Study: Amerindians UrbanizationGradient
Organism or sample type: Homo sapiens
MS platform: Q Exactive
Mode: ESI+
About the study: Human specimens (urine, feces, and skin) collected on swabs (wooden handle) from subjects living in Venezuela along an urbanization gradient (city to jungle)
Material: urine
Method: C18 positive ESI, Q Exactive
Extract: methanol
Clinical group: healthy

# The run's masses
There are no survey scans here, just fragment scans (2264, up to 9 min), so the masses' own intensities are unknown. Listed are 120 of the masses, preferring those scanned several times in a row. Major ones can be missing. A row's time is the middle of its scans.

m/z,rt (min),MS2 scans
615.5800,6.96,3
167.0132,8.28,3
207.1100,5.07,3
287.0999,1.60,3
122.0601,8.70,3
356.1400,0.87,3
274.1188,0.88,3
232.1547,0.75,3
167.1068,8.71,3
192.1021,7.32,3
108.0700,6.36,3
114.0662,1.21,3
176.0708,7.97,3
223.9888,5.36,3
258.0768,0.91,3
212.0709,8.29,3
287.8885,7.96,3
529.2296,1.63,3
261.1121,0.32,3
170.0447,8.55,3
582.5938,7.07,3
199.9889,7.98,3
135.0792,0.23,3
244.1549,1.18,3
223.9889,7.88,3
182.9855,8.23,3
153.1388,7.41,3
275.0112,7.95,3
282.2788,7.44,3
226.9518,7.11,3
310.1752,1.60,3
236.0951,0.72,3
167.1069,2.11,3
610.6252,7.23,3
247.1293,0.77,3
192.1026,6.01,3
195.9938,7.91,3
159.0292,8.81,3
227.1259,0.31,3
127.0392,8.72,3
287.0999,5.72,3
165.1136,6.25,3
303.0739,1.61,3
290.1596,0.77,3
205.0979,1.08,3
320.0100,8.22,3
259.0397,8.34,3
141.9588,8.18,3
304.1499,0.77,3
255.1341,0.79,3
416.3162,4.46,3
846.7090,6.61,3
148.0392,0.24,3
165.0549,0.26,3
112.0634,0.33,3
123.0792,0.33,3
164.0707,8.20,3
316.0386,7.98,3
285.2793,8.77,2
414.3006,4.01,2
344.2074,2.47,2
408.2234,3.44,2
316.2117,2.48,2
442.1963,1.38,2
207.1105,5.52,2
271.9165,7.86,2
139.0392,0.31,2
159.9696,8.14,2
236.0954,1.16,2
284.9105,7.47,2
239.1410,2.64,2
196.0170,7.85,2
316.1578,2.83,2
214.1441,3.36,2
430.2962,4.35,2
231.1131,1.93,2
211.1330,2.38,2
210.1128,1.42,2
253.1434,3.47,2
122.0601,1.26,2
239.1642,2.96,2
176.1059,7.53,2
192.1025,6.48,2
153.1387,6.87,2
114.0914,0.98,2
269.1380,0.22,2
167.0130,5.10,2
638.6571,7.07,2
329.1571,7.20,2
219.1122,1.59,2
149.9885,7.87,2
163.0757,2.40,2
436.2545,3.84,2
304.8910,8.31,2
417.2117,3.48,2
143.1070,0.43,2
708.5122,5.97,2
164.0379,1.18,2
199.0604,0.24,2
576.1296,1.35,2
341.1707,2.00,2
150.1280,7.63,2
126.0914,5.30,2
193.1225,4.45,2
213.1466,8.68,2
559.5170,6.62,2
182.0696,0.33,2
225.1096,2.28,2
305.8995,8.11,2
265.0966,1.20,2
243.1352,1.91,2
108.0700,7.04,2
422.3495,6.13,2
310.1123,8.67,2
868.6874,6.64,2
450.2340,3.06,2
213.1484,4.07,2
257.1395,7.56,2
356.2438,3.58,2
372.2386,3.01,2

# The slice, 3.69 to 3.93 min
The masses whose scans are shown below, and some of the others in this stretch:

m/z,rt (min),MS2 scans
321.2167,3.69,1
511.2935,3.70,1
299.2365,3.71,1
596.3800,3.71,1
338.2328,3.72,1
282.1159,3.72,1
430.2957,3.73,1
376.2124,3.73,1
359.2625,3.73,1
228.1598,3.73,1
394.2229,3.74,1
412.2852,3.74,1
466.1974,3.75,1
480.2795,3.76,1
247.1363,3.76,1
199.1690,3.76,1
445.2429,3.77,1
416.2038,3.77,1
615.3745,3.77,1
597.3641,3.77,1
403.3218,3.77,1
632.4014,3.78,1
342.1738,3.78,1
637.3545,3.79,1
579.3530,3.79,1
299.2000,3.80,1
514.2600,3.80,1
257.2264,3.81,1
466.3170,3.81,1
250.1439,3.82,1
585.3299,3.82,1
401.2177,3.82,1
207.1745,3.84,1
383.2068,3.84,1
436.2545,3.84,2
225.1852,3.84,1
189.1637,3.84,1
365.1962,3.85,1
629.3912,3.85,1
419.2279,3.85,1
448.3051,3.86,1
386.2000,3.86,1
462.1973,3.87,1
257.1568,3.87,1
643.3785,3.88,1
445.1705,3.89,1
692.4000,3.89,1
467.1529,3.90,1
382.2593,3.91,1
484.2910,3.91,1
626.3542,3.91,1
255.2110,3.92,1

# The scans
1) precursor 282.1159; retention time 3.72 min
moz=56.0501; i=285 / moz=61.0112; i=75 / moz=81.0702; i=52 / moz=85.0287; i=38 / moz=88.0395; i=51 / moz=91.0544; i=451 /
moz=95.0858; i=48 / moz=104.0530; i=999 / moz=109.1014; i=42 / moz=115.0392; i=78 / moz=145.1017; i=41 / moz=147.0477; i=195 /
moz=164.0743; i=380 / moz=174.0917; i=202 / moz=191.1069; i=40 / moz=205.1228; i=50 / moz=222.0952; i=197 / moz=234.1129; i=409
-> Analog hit: a known compound | CSCCC(NC(=O)Cc1ccccc1)C(=O)O | [M+H]+ | delta +14.0157 | +CH2. That gives C14H19NO3S ([M+H]+). Probably one more CH2 (methylated form or homolog); the site is not known. The scaffold is a hypothesis.
Peak formulas, by exact mass:
234.1129 = C13H16NO3+
222.0952 = C12H16NOS+
174.0917 = C11H12NO+
164.0743 = C6H14NO2S+
147.0477 = C6H11O2S+
104.0530 = C4H10NS+
91.0544 = C7H7+
88.0395 = C3H6NO2+
85.0287 = C4H5O2+
61.0112 = C2H5S+
56.0501 = C3H6N+

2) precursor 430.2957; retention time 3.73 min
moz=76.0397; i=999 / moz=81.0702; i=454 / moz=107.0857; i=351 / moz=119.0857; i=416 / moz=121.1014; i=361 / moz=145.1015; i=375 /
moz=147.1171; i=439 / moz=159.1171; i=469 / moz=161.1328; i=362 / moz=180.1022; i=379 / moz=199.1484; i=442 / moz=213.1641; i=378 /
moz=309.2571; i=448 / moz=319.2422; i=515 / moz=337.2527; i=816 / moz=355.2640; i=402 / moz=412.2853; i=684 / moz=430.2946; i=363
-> The ion is C26H40NO4+. Confidence 1.00.
Peak formulas, by exact mass:
430.2946 = precursor
412.2853 = C26H38NO3+
355.2640 = C24H35O2+
337.2527 = C24H33O+
319.2422 = C24H31+
309.2571 = C23H33+
213.1641 = C16H21+
199.1484 = C15H19+
180.1022 = C10H14NO2+
161.1328 = C12H17+
159.1171 = C12H15+
147.1171 = C11H15+
145.1015 = C11H13+
121.1014 = C9H13+
119.0857 = C9H11+
107.0857 = C8H11+
81.0702 = C6H9+
76.0397 = C2H6NO2+

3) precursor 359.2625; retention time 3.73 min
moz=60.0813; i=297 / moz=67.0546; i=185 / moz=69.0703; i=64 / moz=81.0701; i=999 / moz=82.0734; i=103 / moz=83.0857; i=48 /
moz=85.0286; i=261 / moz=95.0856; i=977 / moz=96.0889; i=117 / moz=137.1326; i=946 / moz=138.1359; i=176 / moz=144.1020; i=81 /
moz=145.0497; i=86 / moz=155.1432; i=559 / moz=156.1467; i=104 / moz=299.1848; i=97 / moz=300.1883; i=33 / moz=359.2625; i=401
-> Low-mass fragments fit 137.1326 C10H17+, 95.0856 C7H11+, 85.0286 C4H5O2+, 81.0701 C6H9+, 69.0703 C5H9+, 67.0546 C5H7+, 60.0813 C3H10N+.

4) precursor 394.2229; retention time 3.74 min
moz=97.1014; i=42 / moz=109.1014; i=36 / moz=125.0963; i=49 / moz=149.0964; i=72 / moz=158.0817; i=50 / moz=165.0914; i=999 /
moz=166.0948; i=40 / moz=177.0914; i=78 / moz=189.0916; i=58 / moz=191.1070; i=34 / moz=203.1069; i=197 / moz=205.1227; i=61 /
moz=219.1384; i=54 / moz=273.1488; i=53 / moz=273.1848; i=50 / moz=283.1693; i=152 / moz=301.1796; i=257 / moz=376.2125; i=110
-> C21H32NO6+; most likely C21H31NO6 as [M+H]+. No structure assigned. Confidence 0.87.
Peak formulas, by exact mass:
376.2125 = C21H30NO5+
301.1796 = C19H25O3+
283.1693 = C19H23O2+
273.1848 = C18H25O2+
273.1488 = C17H21O3+
219.1384 = C14H19O2+
205.1227 = C13H17O2+
203.1069 = C13H15O2+
189.0916 = C12H13O2+
177.0914 = C11H13O2+
165.0914 = C10H13O2+
158.0817 = C7H12NO3+
149.0964 = C10H13O+
125.0963 = C8H13O+
97.1014 = C7H13+

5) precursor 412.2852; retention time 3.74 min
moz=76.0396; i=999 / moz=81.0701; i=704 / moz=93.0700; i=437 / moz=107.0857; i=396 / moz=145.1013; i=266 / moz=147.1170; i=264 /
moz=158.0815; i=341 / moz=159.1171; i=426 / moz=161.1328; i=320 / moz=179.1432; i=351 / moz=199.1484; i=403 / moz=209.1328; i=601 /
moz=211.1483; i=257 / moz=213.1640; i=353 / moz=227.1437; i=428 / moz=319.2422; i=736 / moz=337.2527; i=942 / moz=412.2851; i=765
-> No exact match. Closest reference: Glycoursodeoxycholic acid, CC(CCC(=O)NCC(=O)O)C1CCC2C3C(O)CC4CC(O)CCC4(C)C3CCC12C ([M+H-2H2O]+ 414.3003), shifted by -2.0157 (-H2). That gives C26H38NO3+. The link is tentative.
Peak formulas, by exact mass:
412.2851 = precursor
337.2527 = C24H33O+
319.2422 = C24H31+
227.1437 = C16H19O+
213.1640 = C16H21+
211.1483 = C16H19+
209.1328 = C16H17+
199.1484 = C15H19+
161.1328 = C12H17+
159.1171 = C12H15+
158.0815 = C7H12NO3+
147.1170 = C11H15+
145.1013 = C11H13+
107.0857 = C8H11+
93.0700 = C7H9+
81.0701 = C6H9+
76.0396 = C2H6NO2+

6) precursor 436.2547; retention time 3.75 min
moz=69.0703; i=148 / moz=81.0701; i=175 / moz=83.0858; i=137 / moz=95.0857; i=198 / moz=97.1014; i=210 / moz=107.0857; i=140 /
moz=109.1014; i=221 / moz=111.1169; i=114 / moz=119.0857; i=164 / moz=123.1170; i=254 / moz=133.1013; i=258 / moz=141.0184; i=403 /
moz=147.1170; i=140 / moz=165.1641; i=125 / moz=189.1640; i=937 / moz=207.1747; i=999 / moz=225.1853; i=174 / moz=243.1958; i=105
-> C20H38NO9+; most likely C20H34O9 as [M+NH4]+. No structure assigned. Confidence 0.95.
Peak formulas, by exact mass:
243.1958 = C14H27O3+
225.1853 = C14H25O2+
207.1747 = C14H23O+
189.1640 = C14H21+
165.1641 = C12H21+
147.1170 = C11H15+
141.0184 = C6H5O4+
133.1013 = C10H13+
123.1170 = C9H15+
119.0857 = C9H11+
111.1169 = C8H15+
109.1014 = C8H13+
107.0857 = C8H11+
97.1014 = C7H13+
95.0857 = C7H11+
83.0858 = C6H11+
81.0701 = C6H9+
69.0703 = C5H9+

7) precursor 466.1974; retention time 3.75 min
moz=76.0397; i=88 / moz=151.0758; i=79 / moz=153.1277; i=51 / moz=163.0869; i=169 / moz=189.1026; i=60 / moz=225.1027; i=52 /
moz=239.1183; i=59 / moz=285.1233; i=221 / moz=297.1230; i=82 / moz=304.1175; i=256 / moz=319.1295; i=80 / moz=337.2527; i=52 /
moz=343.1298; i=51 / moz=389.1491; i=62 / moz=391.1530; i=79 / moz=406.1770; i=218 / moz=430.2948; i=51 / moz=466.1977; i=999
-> Tentative composition C25H28N3O6+. Confidence 0.78.
Ranked candidates for C25H27N3O6 [M+H]+:
Uroerythrin, C=CC1=C(C)C(=O)N=C1C=c1[nH]c(=Cc2[nH]c(O)c(C)c2CCC(=O)O)c(CCC(=O)O)c1C, p=0.09
C=CC1=C(C)C(=O)NC1=Cc1[nH]c(C=C2NC(=O)C(C)=C2CCC(=O)O)c(CCC(=O)O)c1C, p=0.07
C=CC1=C(C)C(=Cc2[nH]c(C=C3NC(=O)C(C)=C3CCC(=O)O)c(CCC(=O)O)c2C)NC1=O, p=0.04
C=CC1=C(C)C(C=c2[nH]c(=Cc3[nH]c(O)c(C)c3CCC(=O)O)c(CCC(=O)O)c2C)=NC1=O, p=0.03
not listed, p=0.77
Peak formulas, by exact mass:
466.1977 = precursor
406.1770 = C23H24N3O4+
391.1530 = C24H23O5+
389.1491 = C23H21N2O4+
343.1298 = C18H19N2O5+
319.1295 = C16H19N2O5+
304.1175 = C16H18NO5+
297.1230 = C17H17N2O3+
285.1233 = C16H17N2O3+
239.1183 = C15H15N2O+
225.1027 = C14H13N2O+
189.1026 = C11H13N2O+
163.0869 = C9H11N2O+
153.1277 = C10H17O+
151.0758 = C9H11O2+
76.0397 = C2H6NO2+

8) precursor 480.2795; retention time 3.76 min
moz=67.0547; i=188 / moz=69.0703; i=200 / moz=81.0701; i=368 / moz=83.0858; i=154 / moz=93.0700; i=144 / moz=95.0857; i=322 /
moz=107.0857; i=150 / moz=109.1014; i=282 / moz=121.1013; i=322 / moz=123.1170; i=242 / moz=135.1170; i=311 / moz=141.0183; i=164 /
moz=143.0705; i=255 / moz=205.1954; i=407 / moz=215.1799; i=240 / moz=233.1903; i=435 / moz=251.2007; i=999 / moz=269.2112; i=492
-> C22H42NO10+; most likely C22H38O10 as [M+NH4]+. No structure assigned. Confidence 0.73.
Peak formulas, by exact mass:
269.2112 = C16H29O3+
251.2007 = C16H27O2+
233.1903 = C16H25O+
215.1799 = C16H23+
205.1954 = C15H25+
143.0705 = C7H11O3+
141.0183 = C6H5O4+
135.1170 = C10H15+
123.1170 = C9H15+
121.1013 = C9H13+
109.1014 = C8H13+
107.0857 = C8H11+
95.0857 = C7H11+
93.0700 = C7H9+
83.0858 = C6H11+
81.0701 = C6H9+
69.0703 = C5H9+
67.0547 = C5H7+

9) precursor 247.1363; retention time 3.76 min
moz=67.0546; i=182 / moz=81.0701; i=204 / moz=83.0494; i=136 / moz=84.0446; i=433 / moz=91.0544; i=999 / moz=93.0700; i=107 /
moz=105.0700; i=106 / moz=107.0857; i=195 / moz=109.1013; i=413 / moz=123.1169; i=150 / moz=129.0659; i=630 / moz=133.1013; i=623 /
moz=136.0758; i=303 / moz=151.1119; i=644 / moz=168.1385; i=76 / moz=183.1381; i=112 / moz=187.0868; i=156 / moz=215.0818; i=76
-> Low-mass fragments fit 123.1169 C9H15+, 109.1013 C8H13+, 81.0701 C6H9+, 67.0546 C5H7+.

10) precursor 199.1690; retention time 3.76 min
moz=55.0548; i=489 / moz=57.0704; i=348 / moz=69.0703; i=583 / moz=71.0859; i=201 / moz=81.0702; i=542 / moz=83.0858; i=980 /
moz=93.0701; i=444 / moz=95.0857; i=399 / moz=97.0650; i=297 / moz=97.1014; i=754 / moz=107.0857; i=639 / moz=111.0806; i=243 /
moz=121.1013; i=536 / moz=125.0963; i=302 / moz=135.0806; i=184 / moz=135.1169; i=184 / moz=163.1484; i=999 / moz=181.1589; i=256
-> The ion is C12H23O2+. Confidence 1.00.
Peak formulas, by exact mass:
181.1589 = C12H21O+
163.1484 = C12H19+
135.1169 = C10H15+
125.0963 = C8H13O+
121.1013 = C9H13+
111.0806 = C7H11O+
107.0857 = C8H11+
97.1014 = C7H13+
97.0650 = C6H9O+
95.0857 = C7H11+
93.0701 = C7H9+
83.0858 = C6H11+
81.0702 = C6H9+
71.0859 = C5H11+
69.0703 = C5H9+
57.0704 = C4H9+
55.0548 = C4H7+

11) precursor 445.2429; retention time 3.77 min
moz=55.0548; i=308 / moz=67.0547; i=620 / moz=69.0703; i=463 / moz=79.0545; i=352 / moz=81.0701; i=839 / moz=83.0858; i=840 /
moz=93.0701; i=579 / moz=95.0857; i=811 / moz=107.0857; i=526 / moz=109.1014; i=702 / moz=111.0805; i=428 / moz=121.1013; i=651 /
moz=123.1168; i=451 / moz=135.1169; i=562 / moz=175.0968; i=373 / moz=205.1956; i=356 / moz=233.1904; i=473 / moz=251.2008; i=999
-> The ion is C22H37O9+. This scan alone may not settle the call. Confidence 0.94.
Peak formulas, by exact mass:
251.2008 = C16H27O2+
233.1904 = C16H25O+
205.1956 = C15H25+
175.0968 = C8H15O4+
135.1169 = C10H15+
123.1168 = C9H15+
121.1013 = C9H13+
111.0805 = C7H11O+
109.1014 = C8H13+
107.0857 = C8H11+
95.0857 = C7H11+
93.0701 = C7H9+
83.0858 = C6H11+
81.0701 = C6H9+
79.0545 = C6H7+
69.0703 = C5H9+
67.0547 = C5H7+
55.0548 = C4H7+

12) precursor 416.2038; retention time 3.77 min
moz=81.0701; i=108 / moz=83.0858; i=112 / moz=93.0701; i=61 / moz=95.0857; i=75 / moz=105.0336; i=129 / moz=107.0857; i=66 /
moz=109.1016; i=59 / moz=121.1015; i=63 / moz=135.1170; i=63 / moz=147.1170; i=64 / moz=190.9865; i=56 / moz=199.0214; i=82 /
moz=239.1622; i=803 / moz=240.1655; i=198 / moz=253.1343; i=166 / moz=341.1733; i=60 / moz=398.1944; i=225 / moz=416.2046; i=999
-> Appears at about the same time as scan 4, and the two masses fit one molecule, C21H31NO6, as [M+H]+ there and [M+Na]+ here. That would make the ion C21H31NNaO6+.
Peak formulas, by exact mass:
416.2046 = precursor
398.1944 = C21H29NNaO5+
341.1733 = C19H26NaO4+
239.1622 = C12H24NaO3+
199.0214 = C6H8NaO6+
147.1170 = C11H15+
135.1170 = C10H15+
121.1015 = C9H13+
109.1016 = C8H13+
107.0857 = C8H11+
105.0336 = C7H5O+
95.0857 = C7H11+
93.0701 = C7H9+
83.0858 = C6H11+
81.0701 = C6H9+

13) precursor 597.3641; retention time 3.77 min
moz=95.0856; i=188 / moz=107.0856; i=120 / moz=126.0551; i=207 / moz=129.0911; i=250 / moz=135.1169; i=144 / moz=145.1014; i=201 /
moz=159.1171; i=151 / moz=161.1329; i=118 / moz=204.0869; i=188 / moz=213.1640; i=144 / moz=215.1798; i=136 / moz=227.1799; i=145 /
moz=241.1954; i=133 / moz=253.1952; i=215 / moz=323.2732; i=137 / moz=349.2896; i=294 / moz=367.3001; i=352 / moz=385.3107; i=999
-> The ion is C32H53O10+. Confidence 1.00.
Peak formulas, by exact mass:
385.3107 = C26H41O2+
367.3001 = C26H39O+
323.2732 = C24H35+
253.1952 = C19H25+
241.1954 = C18H25+
227.1799 = C17H23+
215.1798 = C16H23+
213.1640 = C16H21+
161.1329 = C12H17+
159.1171 = C12H15+
145.1014 = C11H13+
135.1169 = C10H15+
129.0911 = C7H13O2+
107.0856 = C8H11+
95.0856 = C7H11+

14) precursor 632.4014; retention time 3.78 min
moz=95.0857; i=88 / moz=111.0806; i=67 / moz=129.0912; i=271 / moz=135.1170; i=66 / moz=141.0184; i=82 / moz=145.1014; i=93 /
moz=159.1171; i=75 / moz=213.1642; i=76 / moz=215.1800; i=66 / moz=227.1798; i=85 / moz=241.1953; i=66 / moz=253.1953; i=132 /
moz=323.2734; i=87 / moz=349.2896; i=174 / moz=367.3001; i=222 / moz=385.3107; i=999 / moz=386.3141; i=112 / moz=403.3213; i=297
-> C32H58NO11+; most likely C32H54O11 as [M+NH4]+. No structure assigned.

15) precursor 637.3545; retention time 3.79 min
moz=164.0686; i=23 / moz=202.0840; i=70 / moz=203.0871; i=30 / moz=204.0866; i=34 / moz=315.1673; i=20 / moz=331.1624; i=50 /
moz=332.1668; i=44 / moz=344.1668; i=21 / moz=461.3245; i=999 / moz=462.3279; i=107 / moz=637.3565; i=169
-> Comes out with scan 14, and together they fit one molecule, C32H54O11, as [M+NH4]+ there and [M+Na]+ here. So this ion is probably C32H54NaO11+.
Peak formulas, by exact mass:
637.3565 = precursor
461.3245 = C26H46NaO5+
331.1624 = C12H27O10+

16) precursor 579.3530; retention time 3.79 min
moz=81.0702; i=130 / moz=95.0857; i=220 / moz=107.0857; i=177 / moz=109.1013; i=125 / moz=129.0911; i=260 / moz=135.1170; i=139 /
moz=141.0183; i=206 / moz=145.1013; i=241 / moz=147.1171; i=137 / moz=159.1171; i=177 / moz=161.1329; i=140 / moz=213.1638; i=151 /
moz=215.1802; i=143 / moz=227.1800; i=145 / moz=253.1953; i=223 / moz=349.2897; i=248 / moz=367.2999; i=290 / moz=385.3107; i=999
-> Elutes with scan 14, and together they fit one molecule, C32H54O11, as [M+NH4]+ there and [M+H-2H2O]+ here. That would make the ion C32H51O9+.
Peak formulas, by exact mass:
385.3107 = C26H41O2+
367.2999 = C26H39O+
349.2897 = C26H37+
253.1953 = C19H25+
227.1800 = C17H23+
215.1802 = C16H23+
213.1638 = C16H21+
161.1329 = C12H17+
159.1171 = C12H15+
147.1171 = C11H15+
145.1013 = C11H13+
141.0183 = C6H5O4+
135.1170 = C10H15+
129.0911 = C7H13O2+
109.1013 = C8H13+
107.0857 = C8H11+
95.0857 = C7H11+
81.0702 = C6H9+

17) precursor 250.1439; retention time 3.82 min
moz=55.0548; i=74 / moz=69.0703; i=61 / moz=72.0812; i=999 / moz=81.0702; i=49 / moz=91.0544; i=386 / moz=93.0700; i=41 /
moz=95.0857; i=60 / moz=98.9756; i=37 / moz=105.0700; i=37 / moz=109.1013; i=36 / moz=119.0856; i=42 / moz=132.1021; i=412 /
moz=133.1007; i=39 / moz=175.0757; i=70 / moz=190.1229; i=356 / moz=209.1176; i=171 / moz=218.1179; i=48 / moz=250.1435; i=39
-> The ion is C14H20NO3+. Confidence 1.00.
Peak formulas, by exact mass:
250.1435 = precursor
218.1179 = C13H16NO2+
209.1176 = C12H17O3+
190.1229 = C12H16NO+
175.0757 = C11H11O2+
132.1021 = C6H14NO2+
119.0856 = C9H11+
95.0857 = C7H11+
93.0700 = C7H9+
91.0544 = C7H7+
81.0702 = C6H9+
72.0812 = C4H10N+
69.0703 = C5H9+
55.0548 = C4H7+

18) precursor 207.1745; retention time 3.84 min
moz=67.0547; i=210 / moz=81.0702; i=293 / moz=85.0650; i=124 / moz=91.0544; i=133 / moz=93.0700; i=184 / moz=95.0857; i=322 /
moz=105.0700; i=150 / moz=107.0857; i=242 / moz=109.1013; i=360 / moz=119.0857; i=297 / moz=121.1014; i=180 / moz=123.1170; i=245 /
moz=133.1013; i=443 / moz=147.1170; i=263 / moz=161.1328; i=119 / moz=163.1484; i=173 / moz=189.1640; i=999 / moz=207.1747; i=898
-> The ion is C14H23O+. May be an in-source fragment. Confidence 1.00.
Peak formulas, by exact mass:
207.1747 = precursor
189.1640 = C14H21+
163.1484 = C12H19+
161.1328 = C12H17+
147.1170 = C11H15+
133.1013 = C10H13+
123.1170 = C9H15+
121.1014 = C9H13+
119.0857 = C9H11+
109.1013 = C8H13+
107.0857 = C8H11+
105.0700 = C8H9+
95.0857 = C7H11+
93.0700 = C7H9+
91.0544 = C7H7+
85.0650 = C5H9O+
81.0702 = C6H9+
67.0547 = C5H7+

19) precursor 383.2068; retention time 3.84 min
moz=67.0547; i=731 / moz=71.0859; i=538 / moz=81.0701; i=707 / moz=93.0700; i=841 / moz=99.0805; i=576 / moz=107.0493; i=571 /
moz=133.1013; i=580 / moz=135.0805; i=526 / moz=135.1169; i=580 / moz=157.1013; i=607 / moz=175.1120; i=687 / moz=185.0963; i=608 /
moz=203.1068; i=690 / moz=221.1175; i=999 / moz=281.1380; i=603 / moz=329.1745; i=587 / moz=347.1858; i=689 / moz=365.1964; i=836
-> The ion is C20H31O7+. Confidence 0.93.
Peak formulas, by exact mass:
365.1964 = C20H29O6+
347.1858 = C20H27O5+
329.1745 = C20H25O4+
281.1380 = C15H21O5+
221.1175 = C13H17O3+
203.1068 = C13H15O2+
185.0963 = C13H13O+
175.1120 = C12H15O+
157.1013 = C12H13+
135.1169 = C10H15+
135.0805 = C9H11O+
133.1013 = C10H13+
107.0493 = C7H7O+
99.0805 = C6H11O+
93.0700 = C7H9+
81.0701 = C6H9+
71.0859 = C5H11+
67.0547 = C5H7+

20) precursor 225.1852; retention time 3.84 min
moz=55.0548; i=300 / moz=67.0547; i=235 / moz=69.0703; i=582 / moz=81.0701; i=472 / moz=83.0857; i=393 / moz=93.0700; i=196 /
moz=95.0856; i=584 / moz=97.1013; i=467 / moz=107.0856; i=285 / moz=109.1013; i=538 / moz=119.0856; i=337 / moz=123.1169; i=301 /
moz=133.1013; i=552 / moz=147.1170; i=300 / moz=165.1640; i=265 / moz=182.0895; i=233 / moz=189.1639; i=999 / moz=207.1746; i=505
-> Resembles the [M+H-H2O]+ spectrum of 5-hydroxyculmorin (CC1(C)C(O)CCC2(C)C3C(O)CC2(C)C(O)C31, m/z 237.1849); the precursor differs by -C. That gives C14H25O2+. Treat the relationship as a lead only.
Peak formulas, by exact mass:
207.1746 = C14H23O+
189.1639 = C14H21+
165.1640 = C12H21+
147.1170 = C11H15+
123.1169 = C9H15+
119.0856 = C9H11+
109.1013 = C8H13+
107.0856 = C8H11+
97.1013 = C7H13+
95.0856 = C7H11+
93.0700 = C7H9+
83.0857 = C6H11+
81.0701 = C6H9+
69.0703 = C5H9+
67.0547 = C5H7+
55.0548 = C4H7+

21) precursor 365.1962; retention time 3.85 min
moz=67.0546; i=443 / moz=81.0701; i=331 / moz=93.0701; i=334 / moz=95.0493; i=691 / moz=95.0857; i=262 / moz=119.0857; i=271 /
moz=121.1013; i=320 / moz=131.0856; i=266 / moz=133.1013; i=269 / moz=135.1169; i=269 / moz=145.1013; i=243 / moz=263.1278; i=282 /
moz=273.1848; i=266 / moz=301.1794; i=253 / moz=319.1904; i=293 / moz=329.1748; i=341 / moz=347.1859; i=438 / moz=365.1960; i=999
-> The ion is C20H29O6+. Confidence 0.99.
Peak formulas, by exact mass:
365.1960 = precursor
347.1859 = C20H27O5+
329.1748 = C20H25O4+
319.1904 = C19H27O4+
301.1794 = C19H25O3+
273.1848 = C18H25O2+
263.1278 = C15H19O4+
145.1013 = C11H13+
135.1169 = C10H15+
133.1013 = C10H13+
131.0856 = C10H11+
121.1013 = C9H13+
119.0857 = C9H11+
95.0857 = C7H11+
95.0493 = C6H7O+
93.0701 = C7H9+
81.0701 = C6H9+
67.0546 = C5H7+

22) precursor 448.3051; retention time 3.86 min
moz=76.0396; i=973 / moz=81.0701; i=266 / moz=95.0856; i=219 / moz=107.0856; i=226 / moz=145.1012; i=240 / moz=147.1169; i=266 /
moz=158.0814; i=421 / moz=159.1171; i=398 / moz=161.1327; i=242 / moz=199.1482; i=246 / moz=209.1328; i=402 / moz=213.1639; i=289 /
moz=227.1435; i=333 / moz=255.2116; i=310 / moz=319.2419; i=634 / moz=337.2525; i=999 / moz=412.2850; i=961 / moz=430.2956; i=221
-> Putatively glycocholic acid (C26H43NO6, [M+H-H2O]+): CC(CCC(=O)NCC(=O)O)C1CCC2C3C(O)CC4CC(O)CCC4(C)C3CC(O)C12C.
Peak formulas, by exact mass:
430.2956 = C26H40NO4+
412.2850 = C26H38NO3+
337.2525 = C24H33O+
319.2419 = C24H31+
227.1435 = C16H19O+
213.1639 = C16H21+
209.1328 = C16H17+
199.1482 = C15H19+
161.1327 = C12H17+
159.1171 = C12H15+
158.0814 = C7H12NO3+
147.1169 = C11H15+
145.1012 = C11H13+
107.0856 = C8H11+
95.0856 = C7H11+
81.0701 = C6H9+
76.0396 = C2H6NO2+

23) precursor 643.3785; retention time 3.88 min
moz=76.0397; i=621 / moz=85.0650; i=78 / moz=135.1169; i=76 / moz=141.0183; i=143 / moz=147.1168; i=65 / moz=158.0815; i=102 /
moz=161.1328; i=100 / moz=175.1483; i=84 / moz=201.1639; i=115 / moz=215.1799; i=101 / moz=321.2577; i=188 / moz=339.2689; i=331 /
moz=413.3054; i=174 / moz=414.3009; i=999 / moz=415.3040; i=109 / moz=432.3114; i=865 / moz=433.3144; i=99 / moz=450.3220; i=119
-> C32H55N2O11+; most likely C32H51NO11 as [M+NH4]+. No structure assigned. Confidence 0.94. Class: Steroids and steroid derivatives.
Peak formulas, by exact mass:
450.3220 = C26H44NO5+
432.3114 = C26H42NO4+
414.3009 = C26H40NO3+
413.3054 = C27H41O3+
339.2689 = C24H35O+
321.2577 = C24H33+
215.1799 = C16H23+
201.1639 = C15H21+
175.1483 = C13H19+
161.1328 = C12H17+
158.0815 = C7H12NO3+
147.1168 = C11H15+
141.0183 = C6H5O4+
135.1169 = C10H15+
85.0650 = C5H9O+
76.0397 = C2H6NO2+

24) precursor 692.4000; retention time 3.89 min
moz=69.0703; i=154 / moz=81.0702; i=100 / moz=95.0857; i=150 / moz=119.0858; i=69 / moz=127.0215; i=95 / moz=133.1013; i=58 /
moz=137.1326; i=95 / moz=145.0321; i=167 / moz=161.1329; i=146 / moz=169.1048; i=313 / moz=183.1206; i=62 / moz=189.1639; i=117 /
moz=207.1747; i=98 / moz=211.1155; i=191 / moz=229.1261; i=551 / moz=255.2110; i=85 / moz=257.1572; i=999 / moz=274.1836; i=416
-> Low-mass fragments fit 161.1329 C12H17+, 137.1326 C10H17+, 133.1013 C10H13+, 119.0858 C9H11+, 95.0857 C7H11+, 81.0702 C6H9+, 69.0703 C5H9+.

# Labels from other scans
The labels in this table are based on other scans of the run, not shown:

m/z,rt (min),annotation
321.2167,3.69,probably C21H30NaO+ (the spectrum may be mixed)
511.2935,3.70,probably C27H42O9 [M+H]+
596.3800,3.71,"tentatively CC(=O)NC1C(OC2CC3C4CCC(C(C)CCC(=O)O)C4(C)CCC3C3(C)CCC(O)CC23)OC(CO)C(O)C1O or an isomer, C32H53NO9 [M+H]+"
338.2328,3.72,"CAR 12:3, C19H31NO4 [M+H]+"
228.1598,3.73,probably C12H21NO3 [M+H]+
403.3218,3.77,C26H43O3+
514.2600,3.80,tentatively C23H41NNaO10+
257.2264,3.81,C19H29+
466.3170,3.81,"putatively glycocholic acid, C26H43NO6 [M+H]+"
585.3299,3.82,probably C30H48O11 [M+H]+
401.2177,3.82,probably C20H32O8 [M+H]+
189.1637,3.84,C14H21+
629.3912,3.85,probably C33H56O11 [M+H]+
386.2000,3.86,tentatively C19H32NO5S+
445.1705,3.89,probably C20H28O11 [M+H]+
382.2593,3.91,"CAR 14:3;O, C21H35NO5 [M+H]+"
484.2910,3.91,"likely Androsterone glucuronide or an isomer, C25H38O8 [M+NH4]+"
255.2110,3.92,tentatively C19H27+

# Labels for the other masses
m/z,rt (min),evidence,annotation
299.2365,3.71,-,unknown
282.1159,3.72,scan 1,probably C14H19NO3S [M+H]+
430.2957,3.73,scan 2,C26H40NO4+
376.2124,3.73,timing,probably [M+H-H2O]+ of the molecule that gives 394.2229 (C21H31NO6)
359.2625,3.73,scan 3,unknown
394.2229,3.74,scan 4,probably C21H31NO6 [M+H]+
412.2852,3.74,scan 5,C26H38NO3+
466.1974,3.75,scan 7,tentatively C25H28N3O6+
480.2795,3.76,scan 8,probably C22H38O10 [M+NH4]+
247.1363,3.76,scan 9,unknown
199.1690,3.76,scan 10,C12H23O2+
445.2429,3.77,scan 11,probably C22H37O9+
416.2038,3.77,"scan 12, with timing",probably [M+Na]+ of the molecule that gives 394.2229 (C21H31NO6)
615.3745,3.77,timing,probably [M+H]+ of the molecule that gives 632.4014 (C32H54O11)
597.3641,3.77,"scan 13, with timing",probably [M+H-H2O]+ of the molecule that gives 632.4014 (C32H54O11)
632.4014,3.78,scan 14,probably C32H54O11 [M+NH4]+
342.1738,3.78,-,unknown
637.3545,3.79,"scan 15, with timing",probably [M+Na]+ of the molecule that gives 632.4014 (C32H54O11)
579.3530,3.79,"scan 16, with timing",probably [M+H-2H2O]+ of the molecule that gives 632.4014 (C32H54O11)
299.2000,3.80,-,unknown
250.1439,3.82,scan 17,C14H20NO3+
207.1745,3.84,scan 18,C14H23O+
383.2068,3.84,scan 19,C20H31O7+
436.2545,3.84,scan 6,probably C20H34O9 [M+NH4]+
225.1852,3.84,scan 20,C14H25O2+
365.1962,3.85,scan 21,C20H29O6+
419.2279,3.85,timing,probably [M+H]+ of the molecule that gives 436.2545 (C20H34O9)
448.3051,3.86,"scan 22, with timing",probably [M+H-H2O]+ of the molecule that gives 466.3170 (putatively glycocholic acid)
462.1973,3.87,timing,probably [M+NH4]+ of the molecule that gives 445.1705 (C20H28O11)
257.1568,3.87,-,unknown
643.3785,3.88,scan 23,probably C32H51NO11 [M+NH4]+
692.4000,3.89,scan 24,unknown
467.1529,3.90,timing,probably [M+Na]+ of the molecule that gives 445.1705 (C20H28O11)
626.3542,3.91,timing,probably [M+H]+ of the molecule that gives 643.3785 (C32H51NO11)

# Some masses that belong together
- At 3.74 min, 3 masses probably come from one molecule, C21H31NO6: 394.2229 [M+H]+, 416.2038 [M+Na]+ and 376.2124 [M+H-H2O]+.
- At 3.78 min, 5 masses probably come from one molecule, C32H54O11: 632.4014 [M+NH4]+, 615.3745 [M+H]+, 637.3545 [M+Na]+, 597.3641 [M+H-H2O]+ and 579.3530 [M+H-2H2O]+.
- At 3.81 min, 2 masses probably come from one molecule, putatively glycocholic acid (C26H43NO6): 466.3170 [M+H]+ and 448.3051 [M+H-H2O]+.
- At 3.84 min, 2 masses probably come from one molecule, C20H34O9: 436.2545 [M+NH4]+ and 419.2279 [M+H]+.
- At 3.88 min, 2 masses probably come from one molecule, C32H51NO11: 643.3785 [M+NH4]+ and 626.3542 [M+H]+.
- At 3.89 min, 3 masses probably come from one molecule, C20H28O11: 445.1705 [M+H]+, 467.1529 [M+Na]+ and 462.1973 [M+NH4]+.